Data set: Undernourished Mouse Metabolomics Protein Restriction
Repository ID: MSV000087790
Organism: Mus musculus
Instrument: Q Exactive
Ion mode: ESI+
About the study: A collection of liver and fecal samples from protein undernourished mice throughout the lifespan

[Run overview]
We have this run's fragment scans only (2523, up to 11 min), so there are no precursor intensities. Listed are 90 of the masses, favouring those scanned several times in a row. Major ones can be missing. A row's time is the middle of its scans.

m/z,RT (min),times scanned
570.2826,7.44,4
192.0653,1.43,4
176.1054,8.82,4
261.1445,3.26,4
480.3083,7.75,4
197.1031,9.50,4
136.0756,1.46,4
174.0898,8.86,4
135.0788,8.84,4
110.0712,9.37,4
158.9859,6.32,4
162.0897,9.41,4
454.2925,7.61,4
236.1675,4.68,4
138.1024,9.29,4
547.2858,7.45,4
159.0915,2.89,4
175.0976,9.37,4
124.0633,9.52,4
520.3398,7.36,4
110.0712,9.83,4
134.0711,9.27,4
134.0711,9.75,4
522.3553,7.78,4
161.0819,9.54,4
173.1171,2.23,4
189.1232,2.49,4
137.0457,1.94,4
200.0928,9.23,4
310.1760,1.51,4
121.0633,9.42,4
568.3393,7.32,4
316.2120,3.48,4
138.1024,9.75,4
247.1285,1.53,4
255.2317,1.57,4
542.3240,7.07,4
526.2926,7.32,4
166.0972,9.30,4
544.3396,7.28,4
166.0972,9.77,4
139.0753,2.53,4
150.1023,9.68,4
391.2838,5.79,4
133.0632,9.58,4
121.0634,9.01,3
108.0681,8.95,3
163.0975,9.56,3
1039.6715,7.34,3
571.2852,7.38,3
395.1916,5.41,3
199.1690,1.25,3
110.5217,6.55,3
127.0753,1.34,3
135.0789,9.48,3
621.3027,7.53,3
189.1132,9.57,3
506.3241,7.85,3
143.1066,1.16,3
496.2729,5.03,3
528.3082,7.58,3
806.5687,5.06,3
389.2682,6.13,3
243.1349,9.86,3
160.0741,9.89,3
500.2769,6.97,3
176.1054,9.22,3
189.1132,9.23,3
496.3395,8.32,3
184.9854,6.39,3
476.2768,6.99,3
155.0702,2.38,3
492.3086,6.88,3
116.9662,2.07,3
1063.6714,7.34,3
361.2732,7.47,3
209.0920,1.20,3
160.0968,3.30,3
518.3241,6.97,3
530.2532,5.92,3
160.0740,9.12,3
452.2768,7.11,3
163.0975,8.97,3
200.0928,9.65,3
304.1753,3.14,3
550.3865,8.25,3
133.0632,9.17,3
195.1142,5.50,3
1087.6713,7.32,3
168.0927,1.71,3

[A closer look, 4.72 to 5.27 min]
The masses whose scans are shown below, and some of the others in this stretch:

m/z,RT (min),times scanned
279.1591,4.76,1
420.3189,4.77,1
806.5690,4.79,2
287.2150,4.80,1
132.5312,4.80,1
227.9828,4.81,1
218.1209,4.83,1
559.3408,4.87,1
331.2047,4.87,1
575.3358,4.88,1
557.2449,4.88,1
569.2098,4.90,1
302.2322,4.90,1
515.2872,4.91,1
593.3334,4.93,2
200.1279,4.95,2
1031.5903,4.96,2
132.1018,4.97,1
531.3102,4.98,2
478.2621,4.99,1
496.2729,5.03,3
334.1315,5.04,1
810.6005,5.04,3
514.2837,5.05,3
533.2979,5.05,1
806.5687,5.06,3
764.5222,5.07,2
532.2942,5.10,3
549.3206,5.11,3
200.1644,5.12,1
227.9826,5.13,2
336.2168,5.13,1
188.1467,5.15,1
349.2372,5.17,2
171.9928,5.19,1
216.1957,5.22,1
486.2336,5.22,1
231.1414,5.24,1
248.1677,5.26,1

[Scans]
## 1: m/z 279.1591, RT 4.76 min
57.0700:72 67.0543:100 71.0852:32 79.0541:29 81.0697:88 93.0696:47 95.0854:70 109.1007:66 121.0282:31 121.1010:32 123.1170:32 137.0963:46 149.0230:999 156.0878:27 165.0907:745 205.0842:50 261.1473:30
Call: Likely formula C16H22O4 ([M+H]+, ion C16H23O4+).
Structure candidates for C16H22O4 [M+H]+, most likely first: alpha-Cehc, Cc1c(C)c2c(c(C)c1O)CCC(C)(CCC(=O)O)O2 (0.26); Dibutyl phthalate, CCCCOC(=O)c1ccccc1C(=O)OCCCC (0.04); alpha-tocopheronolactone, Cc1c(C)c(O)c(CCC2(C)CCC(=O)O2)c(C)c1O (0.04); CC(=O)OCC1(C)CCc2c(C)c(O)c(C)c(C)c2O1 (0.04); other (0.62)
Peaks: 57.0700 C4H9+; 67.0543 C5H7+; 81.0697 C6H9+; 93.0696 C7H9+; 95.0854 C7H11+; 109.1007 C8H13+; 137.0963 C9H13O+; 149.0230 C8H5O3+; 165.0907 C10H13O2+

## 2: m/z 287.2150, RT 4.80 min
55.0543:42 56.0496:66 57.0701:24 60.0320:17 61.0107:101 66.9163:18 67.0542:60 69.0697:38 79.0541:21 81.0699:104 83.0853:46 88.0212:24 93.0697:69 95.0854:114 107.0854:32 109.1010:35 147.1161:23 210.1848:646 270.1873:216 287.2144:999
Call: Composition C15H31N2OS+; not identified further.
Peaks: 55.0543 C4H7+; 56.0496 C3H6N+; 61.0107 C2H5S+; 67.0542 C5H7+; 69.0697 C5H9+; 81.0699 C6H9+; 83.0853 C6H11+; 93.0697 C7H9+; 95.0854 C7H11+; 107.0854 C8H11+; 109.1010 C8H13+; 210.1848 C13H24NO+; 270.1873 C15H28NOS+; 287.2144 C15H31N2OS+ precursor

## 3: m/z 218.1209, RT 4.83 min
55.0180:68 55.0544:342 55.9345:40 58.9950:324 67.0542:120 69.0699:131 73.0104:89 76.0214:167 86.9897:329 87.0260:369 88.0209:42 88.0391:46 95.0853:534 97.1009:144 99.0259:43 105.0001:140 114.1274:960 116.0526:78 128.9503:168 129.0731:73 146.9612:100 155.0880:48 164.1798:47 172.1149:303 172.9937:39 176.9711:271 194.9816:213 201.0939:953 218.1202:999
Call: Likely formula C10H19NO2S ([M+H]+, ion C10H20NO2S+). Class: Carboxylic acids and derivatives.
Structure candidates for C10H19NO2S [M+H]+, most likely first: 2-hexyl-1,3-thiazolidine-4-carboxylic acid, CCCCCCC1NC(C(=O)O)CS1 (0.38); other (0.62)
Peaks: 55.0180 C3H3O+; 55.0544 C4H7+; 58.9950 C2H3S+; 67.0542 C5H7+; 69.0699 C5H9+; 73.0104 C3H5S+; 76.0214 C2H6NS+; 86.9897 C3H3OS+; 87.0260 C4H7S+; 88.0209 C3H6NS+; 88.0391 C3H6NO2+; 95.0853 C7H11+; 97.1009 C7H13+; 99.0259 C5H7S+; 105.0001 C3H5O2S+; 114.1274 C7H16N+; 116.0526 C5H10NS+; 129.0731 C7H13S+; 155.0880 C9H15S+; 172.1149 C9H18NS+; 201.0939 C10H17O2S+; 218.1202 C10H20NO2S+ precursor

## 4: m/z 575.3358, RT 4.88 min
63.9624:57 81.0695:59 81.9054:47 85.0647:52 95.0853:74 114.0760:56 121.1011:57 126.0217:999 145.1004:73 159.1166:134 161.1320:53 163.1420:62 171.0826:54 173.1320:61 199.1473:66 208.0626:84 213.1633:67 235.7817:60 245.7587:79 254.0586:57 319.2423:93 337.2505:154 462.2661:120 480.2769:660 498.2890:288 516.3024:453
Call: Likely formula C28H47NO8S ([M+NH4]+, ion C28H51N2O8S+). Class: Steroids and steroid derivatives.
Peaks: 81.0695 C6H9+; 85.0647 C5H9O+; 95.0853 C7H11+; 121.1011 C9H13+; 126.0217 C2H8NO3S+; 145.1004 C11H13+; 159.1166 C12H15+; 161.1320 C12H17+; 171.0826 C9H15OS+; 173.1320 C13H17+; 199.1473 C15H19+; 213.1633 C16H21+; 337.2505 C16H37N2O3S+; 462.2661 C26H40NO4S+; 480.2769 C26H42NO5S+; 498.2890 C26H44NO6S+

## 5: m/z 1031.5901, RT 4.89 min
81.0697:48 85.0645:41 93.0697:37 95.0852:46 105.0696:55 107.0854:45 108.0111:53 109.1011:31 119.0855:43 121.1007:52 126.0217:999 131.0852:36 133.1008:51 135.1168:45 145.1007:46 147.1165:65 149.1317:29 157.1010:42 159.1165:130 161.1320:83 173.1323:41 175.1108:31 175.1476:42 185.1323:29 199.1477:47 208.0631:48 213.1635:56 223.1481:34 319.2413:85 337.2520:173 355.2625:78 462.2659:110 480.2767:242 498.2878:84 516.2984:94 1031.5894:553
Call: Composition C52H91N2O14S2+; not identified further. Class: Steroids and steroid derivatives.
Peaks: 81.0697 C6H9+; 85.0645 C5H9O+; 95.0852 C7H11+; 105.0696 C8H9+; 107.0854 C8H11+; 108.0111 C2H6NO2S+; 119.0855 C9H11+; 121.1007 C9H13+; 126.0217 C2H8NO3S+; 133.1008 C10H13+; 135.1168 C10H15+; 145.1007 C11H13+; 147.1165 C11H15+; 157.1010 C12H13+; 159.1165 C12H15+; 161.1320 C12H17+; 173.1323 C13H17+; 175.1476 C13H19+; 199.1477 C15H19+; 208.0631 C7H14NO4S+; 213.1635 C16H21+; 355.2625 C24H35O2+; 462.2659 C26H40NO4S+; 480.2767 C26H42NO5S+; 498.2878 C26H44NO6S+; 1031.5894 C52H91N2O14S2+ precursor

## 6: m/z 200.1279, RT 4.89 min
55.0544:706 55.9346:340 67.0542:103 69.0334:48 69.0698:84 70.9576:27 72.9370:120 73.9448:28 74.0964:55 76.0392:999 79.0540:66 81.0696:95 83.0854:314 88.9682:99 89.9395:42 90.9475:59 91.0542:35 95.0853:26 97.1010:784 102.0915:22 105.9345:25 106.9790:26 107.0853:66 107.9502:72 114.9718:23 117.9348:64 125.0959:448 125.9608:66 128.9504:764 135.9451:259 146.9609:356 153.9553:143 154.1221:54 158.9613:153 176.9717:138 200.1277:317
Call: Composition C10H18NO3+; not identified further.
Peaks: 55.0544 C4H7+; 67.0542 C5H7+; 69.0334 C4H5O+; 69.0698 C5H9+; 74.0964 C4H12N+; 76.0392 C2H6NO2+; 79.0540 C6H7+; 81.0696 C6H9+; 83.0854 C6H11+; 97.1010 C7H13+; 107.0853 C8H11+; 125.0959 C8H13O+; 154.1221 C9H16NO+; 200.1277 C10H18NO3+ precursor

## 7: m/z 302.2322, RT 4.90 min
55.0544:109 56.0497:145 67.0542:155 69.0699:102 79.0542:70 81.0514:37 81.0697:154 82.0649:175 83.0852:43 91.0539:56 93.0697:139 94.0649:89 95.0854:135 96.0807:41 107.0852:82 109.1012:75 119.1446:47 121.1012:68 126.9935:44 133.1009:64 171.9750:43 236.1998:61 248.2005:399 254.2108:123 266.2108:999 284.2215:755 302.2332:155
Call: Composition C16H32NO4+; not identified further.
Structure candidates for C16H31NO4 [M+H]+, most likely first: O=C(O)CCCCCCCCCC1CCC(O)C(CO)N1 (in silico) (0.11); other (0.89)
Peaks: 55.0544 C4H7+; 56.0497 C3H6N+; 67.0542 C5H7+; 69.0699 C5H9+; 79.0542 C6H7+; 81.0697 C6H9+; 82.0649 C5H8N+; 83.0852 C6H11+; 91.0539 C7H7+; 93.0697 C7H9+; 94.0649 C6H8N+; 95.0854 C7H11+; 96.0807 C6H10N+; 107.0852 C8H11+; 109.1012 C8H13+; 121.1012 C9H13+; 133.1009 C10H13+; 236.1998 C15H26NO+; 248.2005 C16H26NO+; 254.2108 C15H28NO2+; 266.2108 C16H28NO2+; 284.2215 C16H30NO3+; 302.2332 C16H32NO4+ precursor

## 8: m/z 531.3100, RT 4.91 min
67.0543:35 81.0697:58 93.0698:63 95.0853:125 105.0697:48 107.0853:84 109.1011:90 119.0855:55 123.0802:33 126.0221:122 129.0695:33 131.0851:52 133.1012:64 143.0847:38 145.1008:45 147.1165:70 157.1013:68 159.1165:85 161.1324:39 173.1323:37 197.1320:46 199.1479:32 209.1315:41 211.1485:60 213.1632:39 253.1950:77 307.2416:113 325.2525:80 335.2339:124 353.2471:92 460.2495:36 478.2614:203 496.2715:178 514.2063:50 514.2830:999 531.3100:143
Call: Ion formula probably C26H47N2O7S+.
Structure candidates for C26H43NO7S [M+NH4]+, most likely first: CC(=CCC(=O)NCCS(=O)(=O)O)C1CCC2C3C(O)C(O)C4CC(O)CCC4(C)C3CCC12C (in silico) (0.11); CC(CC(O)C(=O)NCCS(=O)(=O)O)C1CCC2C3C(=O)CC4CC(O)CCC4(C)C3CCC12C (in silico) (0.04); other (0.85)
Peaks: 81.0697 C6H9+; 93.0698 C7H9+; 95.0853 C7H11+; 105.0697 C8H9+; 107.0853 C8H11+; 109.1011 C8H13+; 119.0855 C9H11+; 126.0221 C2H8NO3S+; 131.0851 C10H11+; 133.1012 C10H13+; 145.1008 C11H13+; 147.1165 C11H15+; 157.1013 C12H13+; 159.1165 C12H15+; 197.1320 C15H17+; 211.1485 C16H19+; 253.1950 C19H25+; 325.2525 C23H33O+; 478.2614 C26H40NO5S+; 496.2715 C26H42NO6S+; 514.2830 C26H44NO7S+; 531.3100 C26H47N2O7S+ precursor

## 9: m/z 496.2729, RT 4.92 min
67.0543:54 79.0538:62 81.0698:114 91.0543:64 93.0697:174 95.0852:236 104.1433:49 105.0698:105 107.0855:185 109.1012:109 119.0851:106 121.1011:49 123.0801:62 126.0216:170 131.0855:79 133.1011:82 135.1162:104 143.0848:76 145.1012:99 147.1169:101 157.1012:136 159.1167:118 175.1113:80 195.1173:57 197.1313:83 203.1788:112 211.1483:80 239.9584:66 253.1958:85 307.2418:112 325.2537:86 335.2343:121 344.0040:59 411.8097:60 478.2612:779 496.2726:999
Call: Composition C26H42NO6S+; not identified further. Class: Steroids and steroid derivatives.
Peaks: 67.0543 C5H7+; 79.0538 C6H7+; 81.0698 C6H9+; 91.0543 C7H7+; 93.0697 C7H9+; 95.0852 C7H11+; 105.0698 C8H9+; 107.0855 C8H11+; 109.1012 C8H13+; 119.0851 C9H11+; 121.1011 C9H13+; 123.0801 C8H11O+; 126.0216 C2H8NO3S+; 131.0855 C10H11+; 133.1011 C10H13+; 135.1162 C10H15+; 143.0848 C11H11+; 145.1012 C11H13+; 147.1169 C11H15+; 157.1012 C12H13+; 159.1167 C12H15+; 175.1113 C12H15O+; 195.1173 C15H15+; 197.1313 C15H17+; 203.1788 C15H23+; 211.1483 C16H19+; 307.2418 C23H31+; 478.2612 C26H40NO5S+; 496.2726 C26H42NO6S+ precursor

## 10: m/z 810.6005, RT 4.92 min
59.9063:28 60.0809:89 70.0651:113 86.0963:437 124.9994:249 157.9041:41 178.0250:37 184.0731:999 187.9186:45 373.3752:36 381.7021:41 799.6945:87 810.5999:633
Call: Lipid: PC 38:4 (C46H84NO8P, [M+H]+). Only the total of carbons and double bonds is known.
Peaks: 60.0809 C3H10N+; 70.0651 C4H8N+; 86.0963 C5H12N+; 124.9994 C2H6O4P+; 184.0731 C5H15NO4P+; 810.5999 C46H85NO8P+ precursor

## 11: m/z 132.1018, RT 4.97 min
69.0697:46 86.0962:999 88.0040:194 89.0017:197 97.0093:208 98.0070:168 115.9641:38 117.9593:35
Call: Likely formula C6H13NO2 ([M+H]+, ion C6H14NO2+). Class: Carboxylic acids and derivatives.
Structure candidates for C6H13NO2 [M+H]+, most likely first: Leucine, CC(C)CC(N)C(=O)O (0.13); Isoleucine, CCC(C)C(N)C(=O)O (0.06); Norleucine, CCCCC(N)C(=O)O (0.04); other (0.77)
Peaks: 69.0697 C5H9+; 86.0962 C5H12N+

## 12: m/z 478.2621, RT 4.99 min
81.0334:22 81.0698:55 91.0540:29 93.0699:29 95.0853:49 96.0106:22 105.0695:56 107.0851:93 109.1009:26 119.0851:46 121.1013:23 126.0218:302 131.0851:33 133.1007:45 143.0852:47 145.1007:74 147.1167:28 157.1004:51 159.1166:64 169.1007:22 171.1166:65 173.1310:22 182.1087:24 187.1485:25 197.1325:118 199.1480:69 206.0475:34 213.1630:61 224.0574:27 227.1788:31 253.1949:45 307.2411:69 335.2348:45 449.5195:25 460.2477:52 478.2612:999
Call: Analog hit: (((3a,7a,22S)-3,7,22-trihydroxy-24-oxocholan-24-yl)amino)ethanesulfonic acid | CC(CC(O)C(=O)NCCS(=O)(=O)O)C1CCC2C3C(O)CC4CC(O)CCC4(C)C3CCC12C | [M+H-2H2O]+ | delta -2.0157 | -H2. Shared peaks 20, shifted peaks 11. That gives C26H40NO5S+. The formula is firmer than the structure.
Peaks: 81.0334 C5H5O+; 81.0698 C6H9+; 91.0540 C7H7+; 93.0699 C7H9+; 95.0853 C7H11+; 105.0695 C8H9+; 107.0851 C8H11+; 109.1009 C8H13+; 119.0851 C9H11+; 121.1013 C9H13+; 126.0218 C2H8NO3S+; 131.0851 C10H11+; 133.1007 C10H13+; 143.0852 C11H11+; 145.1007 C11H13+; 147.1167 C11H15+; 157.1004 C12H13+; 159.1166 C12H15+; 169.1007 C13H13+; 171.1166 C13H15+; 187.1485 C14H19+; 197.1325 C15H17+; 199.1480 C15H19+; 206.0475 C7H12NO4S+; 213.1630 C16H21+; 224.0574 C7H14NO5S+; 227.1788 C17H23+; 253.1949 C19H25+; 307.2411 C23H31+; 478.2612 C26H40NO5S+ precursor

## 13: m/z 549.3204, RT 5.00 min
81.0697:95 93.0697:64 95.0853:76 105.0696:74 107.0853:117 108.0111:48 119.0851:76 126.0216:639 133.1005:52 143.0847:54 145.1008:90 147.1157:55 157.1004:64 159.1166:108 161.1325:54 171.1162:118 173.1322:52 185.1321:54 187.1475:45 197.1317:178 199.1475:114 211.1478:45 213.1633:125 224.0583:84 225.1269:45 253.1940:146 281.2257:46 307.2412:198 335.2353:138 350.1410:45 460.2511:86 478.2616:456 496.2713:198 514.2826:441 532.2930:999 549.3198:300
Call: [M+NH4]+ of C26H45NO8S; a weak lead is CC(CC(O)C(=O)NCCS(=O)(=O)O)C1CCC2C3C(O)CC4CC(O)CCC4(C)C3CC(O)C12C or something close to it. Class: Steroids and steroid derivatives.
Structure candidates for C26H45NO8S [M+NH4]+, most likely first: CC(CC(O)C(=O)NCCS(=O)(=O)O)C1CCC2C3C(O)CC4CC(O)CCC4(C)C3CC(O)C12C (0.25); CC(CC(O)C(=O)NCCS(=O)(=O)O)C1CC(O)C2C3C(O)CC4CC(O)CCC4(C)C3CCC12C (0.07); other (0.68)
Peaks: 81.0697 C6H9+; 93.0697 C7H9+; 95.0853 C7H11+; 105.0696 C8H9+; 107.0853 C8H11+; 108.0111 C2H6NO2S+; 119.0851 C9H11+; 126.0216 C2H8NO3S+; 133.1005 C10H13+; 143.0847 C11H11+; 145.1008 C11H13+; 147.1157 C11H15+; 157.1004 C12H13+; 159.1166 C12H15+; 161.1325 C12H17+; 171.1162 C13H15+; 173.1322 C13H17+; 185.1321 C14H17+; 187.1475 C14H19+; 197.1317 C15H17+; 199.1475 C15H19+; 211.1478 C16H19+; 213.1633 C16H21+; 224.0583 C7H14NO5S+; 253.1940 C19H25+; 281.2257 C21H29+; 460.2511 C26H38NO4S+; 478.2616 C26H40NO5S+; 496.2713 C26H42NO6S+; 514.2826 C26H44NO7S+; 532.2930 C26H46NO8S+; 549.3198 C26H49N2O8S+ precursor

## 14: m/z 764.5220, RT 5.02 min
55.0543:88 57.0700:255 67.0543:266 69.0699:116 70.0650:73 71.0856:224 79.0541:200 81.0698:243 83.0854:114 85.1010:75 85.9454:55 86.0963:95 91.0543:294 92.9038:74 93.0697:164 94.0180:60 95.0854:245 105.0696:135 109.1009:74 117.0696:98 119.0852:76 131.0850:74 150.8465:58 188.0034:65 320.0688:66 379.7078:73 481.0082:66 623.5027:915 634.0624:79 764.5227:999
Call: PE 38:6, C43H74NO8P, [M+H]+; phosphatidylethanolamine by its class-specific fragments.
Peaks: 55.0543 C4H7+; 57.0700 C4H9+; 67.0543 C5H7+; 69.0699 C5H9+; 70.0650 C4H8N+; 71.0856 C5H11+; 79.0541 C6H7+; 81.0698 C6H9+; 83.0854 C6H11+; 85.1010 C6H13+; 91.0543 C7H7+; 93.0697 C7H9+; 95.0854 C7H11+; 105.0696 C8H9+; 109.1009 C8H13+; 117.0696 C9H9+; 119.0852 C9H11+; 131.0850 C10H11+; 623.5027 C41H67O4+; 764.5227 C43H75NO8P+ precursor

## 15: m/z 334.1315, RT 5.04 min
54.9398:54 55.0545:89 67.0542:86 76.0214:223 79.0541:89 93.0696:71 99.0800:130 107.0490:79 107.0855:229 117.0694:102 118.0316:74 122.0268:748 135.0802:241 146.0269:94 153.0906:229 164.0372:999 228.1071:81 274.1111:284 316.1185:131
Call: Likely formula C14H23NO6S ([M+H]+, ion C14H24NO6S+). Class: Carboxylic acids and derivatives.
Structure candidates for C14H23NO6S [M+H]+, most likely first: CC(=O)NC(CSC1CC(=O)OC1CCCCCO)C(=O)O (0.08); CCCCC(O)C1OC(=O)CC1SCC(NC(C)=O)C(=O)O (in silico) (0.03); other (0.89)
Peaks: 55.0545 C4H7+; 67.0542 C5H7+; 76.0214 C2H6NS+; 79.0541 C6H7+; 93.0696 C7H9+; 99.0800 C6H11O+; 107.0490 C7H7O+; 107.0855 C8H11+; 117.0694 C9H9+; 118.0316 C4H8NOS+; 122.0268 C3H8NO2S+; 135.0802 C9H11O+; 146.0269 C5H8NO2S+; 153.0906 C9H13O2+; 164.0372 C5H10NO3S+; 274.1111 C12H20NO4S+

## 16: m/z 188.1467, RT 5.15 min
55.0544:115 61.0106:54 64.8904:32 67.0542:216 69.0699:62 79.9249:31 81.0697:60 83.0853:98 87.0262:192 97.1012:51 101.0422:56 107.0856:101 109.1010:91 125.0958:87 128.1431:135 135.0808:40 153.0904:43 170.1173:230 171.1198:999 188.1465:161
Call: Likely formula C10H21NS ([M+H]+, ion C10H22NS+).
Peaks: 55.0544 C4H7+; 61.0106 C2H5S+; 67.0542 C5H7+; 69.0699 C5H9+; 81.0697 C6H9+; 83.0853 C6H11+; 87.0262 C4H7S+; 97.1012 C7H13+; 101.0422 C5H9S+; 109.1010 C8H13+; 128.1431 C8H18N+; 171.1198 C10H19S+; 188.1465 C10H22NS+ precursor

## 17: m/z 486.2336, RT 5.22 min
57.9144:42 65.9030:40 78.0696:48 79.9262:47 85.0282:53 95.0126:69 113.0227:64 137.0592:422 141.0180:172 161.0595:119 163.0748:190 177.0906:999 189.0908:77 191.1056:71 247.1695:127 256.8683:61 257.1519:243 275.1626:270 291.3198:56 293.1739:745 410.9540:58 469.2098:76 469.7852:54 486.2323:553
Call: Likely formula C23H32O10 ([M+NH4]+, ion C23H36NO10+).
Peaks: 85.0282 C4H5O2+; 95.0126 C5H3O2+; 113.0227 C5H5O3+; 137.0592 C8H9O2+; 141.0180 C6H5O4+; 161.0595 C10H9O2+; 163.0748 C10H11O2+; 177.0906 C11H13O2+; 189.0908 C12H13O2+; 191.1056 C12H15O2+; 247.1695 C16H23O2+; 275.1626 C17H23O3+; 293.1739 C17H25O4+; 486.2323 C23H36NO10+ precursor

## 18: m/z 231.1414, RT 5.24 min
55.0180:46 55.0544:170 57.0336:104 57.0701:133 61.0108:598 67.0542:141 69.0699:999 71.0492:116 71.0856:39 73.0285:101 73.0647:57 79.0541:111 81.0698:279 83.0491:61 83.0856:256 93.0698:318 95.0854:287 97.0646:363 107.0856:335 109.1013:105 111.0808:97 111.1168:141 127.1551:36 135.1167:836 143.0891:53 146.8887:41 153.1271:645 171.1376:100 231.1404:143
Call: Composition C12H23O2S+; not identified further.
Peaks: 55.0180 C3H3O+; 55.0544 C4H7+; 57.0336 C3H5O+; 57.0701 C4H9+; 61.0108 C2H5S+; 67.0542 C5H7+; 69.0699 C5H9+; 71.0492 C4H7O+; 73.0285 C3H5O2+; 73.0647 C4H9O+; 79.0541 C6H7+; 81.0698 C6H9+; 83.0491 C5H7O+; 83.0856 C6H11+; 93.0698 C7H9+; 95.0854 C7H11+; 97.0646 C6H9O+; 107.0856 C8H11+; 109.1013 C8H13+; 111.0808 C7H11O+; 111.1168 C8H15+; 135.1167 C10H15+; 143.0891 C8H15S+; 153.1271 C10H17O+; 171.1376 C10H19O2+; 231.1404 C12H23O2S+ precursor

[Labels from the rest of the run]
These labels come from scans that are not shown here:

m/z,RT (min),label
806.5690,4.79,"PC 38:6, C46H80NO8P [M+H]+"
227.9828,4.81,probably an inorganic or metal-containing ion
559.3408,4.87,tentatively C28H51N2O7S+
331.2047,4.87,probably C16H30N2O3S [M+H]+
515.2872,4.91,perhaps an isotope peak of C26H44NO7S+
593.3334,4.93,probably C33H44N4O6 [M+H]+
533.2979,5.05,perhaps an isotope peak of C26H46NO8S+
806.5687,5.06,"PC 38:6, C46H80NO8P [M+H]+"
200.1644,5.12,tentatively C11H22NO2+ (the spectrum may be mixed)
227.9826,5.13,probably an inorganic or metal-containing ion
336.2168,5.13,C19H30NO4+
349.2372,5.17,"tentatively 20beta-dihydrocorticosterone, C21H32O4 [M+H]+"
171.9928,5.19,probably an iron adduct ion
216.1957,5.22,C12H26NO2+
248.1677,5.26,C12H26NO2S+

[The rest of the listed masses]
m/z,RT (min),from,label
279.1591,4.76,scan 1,probably C16H22O4 [M+H]+
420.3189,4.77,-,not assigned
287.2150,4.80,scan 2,C15H31N2OS+
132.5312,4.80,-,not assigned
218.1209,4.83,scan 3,probably C10H19NO2S [M+H]+
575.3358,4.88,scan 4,probably C28H47NO8S [M+NH4]+
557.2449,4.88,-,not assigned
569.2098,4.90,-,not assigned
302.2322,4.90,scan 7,C16H32NO4+
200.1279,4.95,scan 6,C10H18NO3+
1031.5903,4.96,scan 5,C52H91N2O14S2+
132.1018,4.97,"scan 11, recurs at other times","probably C6H13NO2 [M+H]+ (perhaps background, or a peak's tail)"
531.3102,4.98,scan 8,tentatively C26H47N2O7S+
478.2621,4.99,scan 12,C26H40NO5S+
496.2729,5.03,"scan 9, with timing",probably [M+H-2H2O]+ of the molecule that gives 549.3206 (C26H45NO8S)
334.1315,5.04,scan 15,probably C14H23NO6S [M+H]+
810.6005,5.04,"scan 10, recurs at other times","PC 38:4, C46H84NO8P [M+H]+ (perhaps background, or a peak's tail)"
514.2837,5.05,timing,probably [M+H-H2O]+ of the molecule that gives 549.3206 (C26H45NO8S)
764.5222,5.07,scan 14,"PE 38:6, C43H74NO8P [M+H]+"
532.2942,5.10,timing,probably [M+H]+ of the molecule that gives 549.3206 (C26H45NO8S)
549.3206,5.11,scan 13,"tentatively CC(CC(O)C(=O)NCCS(=O)(=O)O)C1CCC2C3C(O)CC4CC(O)CCC4(C)C3CC(O)C12C or an isomer, C26H45NO8S [M+NH4]+"
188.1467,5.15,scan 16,probably C10H21NS [M+H]+
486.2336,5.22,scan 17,probably C23H32O10 [M+NH4]+
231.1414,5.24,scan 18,C12H23O2S+

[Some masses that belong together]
- At 5.11 min, 4 masses probably come from one molecule, tentatively CC(CC(O)C(=O)NCCS(=O)(=O)O)C1CCC2C3C(O)CC4CC(O)CCC4(C)C3CC(O)C12C or an isomer (C26H45NO8S): 549.3206 [M+NH4]+, 532.2942 [M+H]+, 514.2837 [M+H-H2O]+ and 496.2729 [M+H-2H2O]+.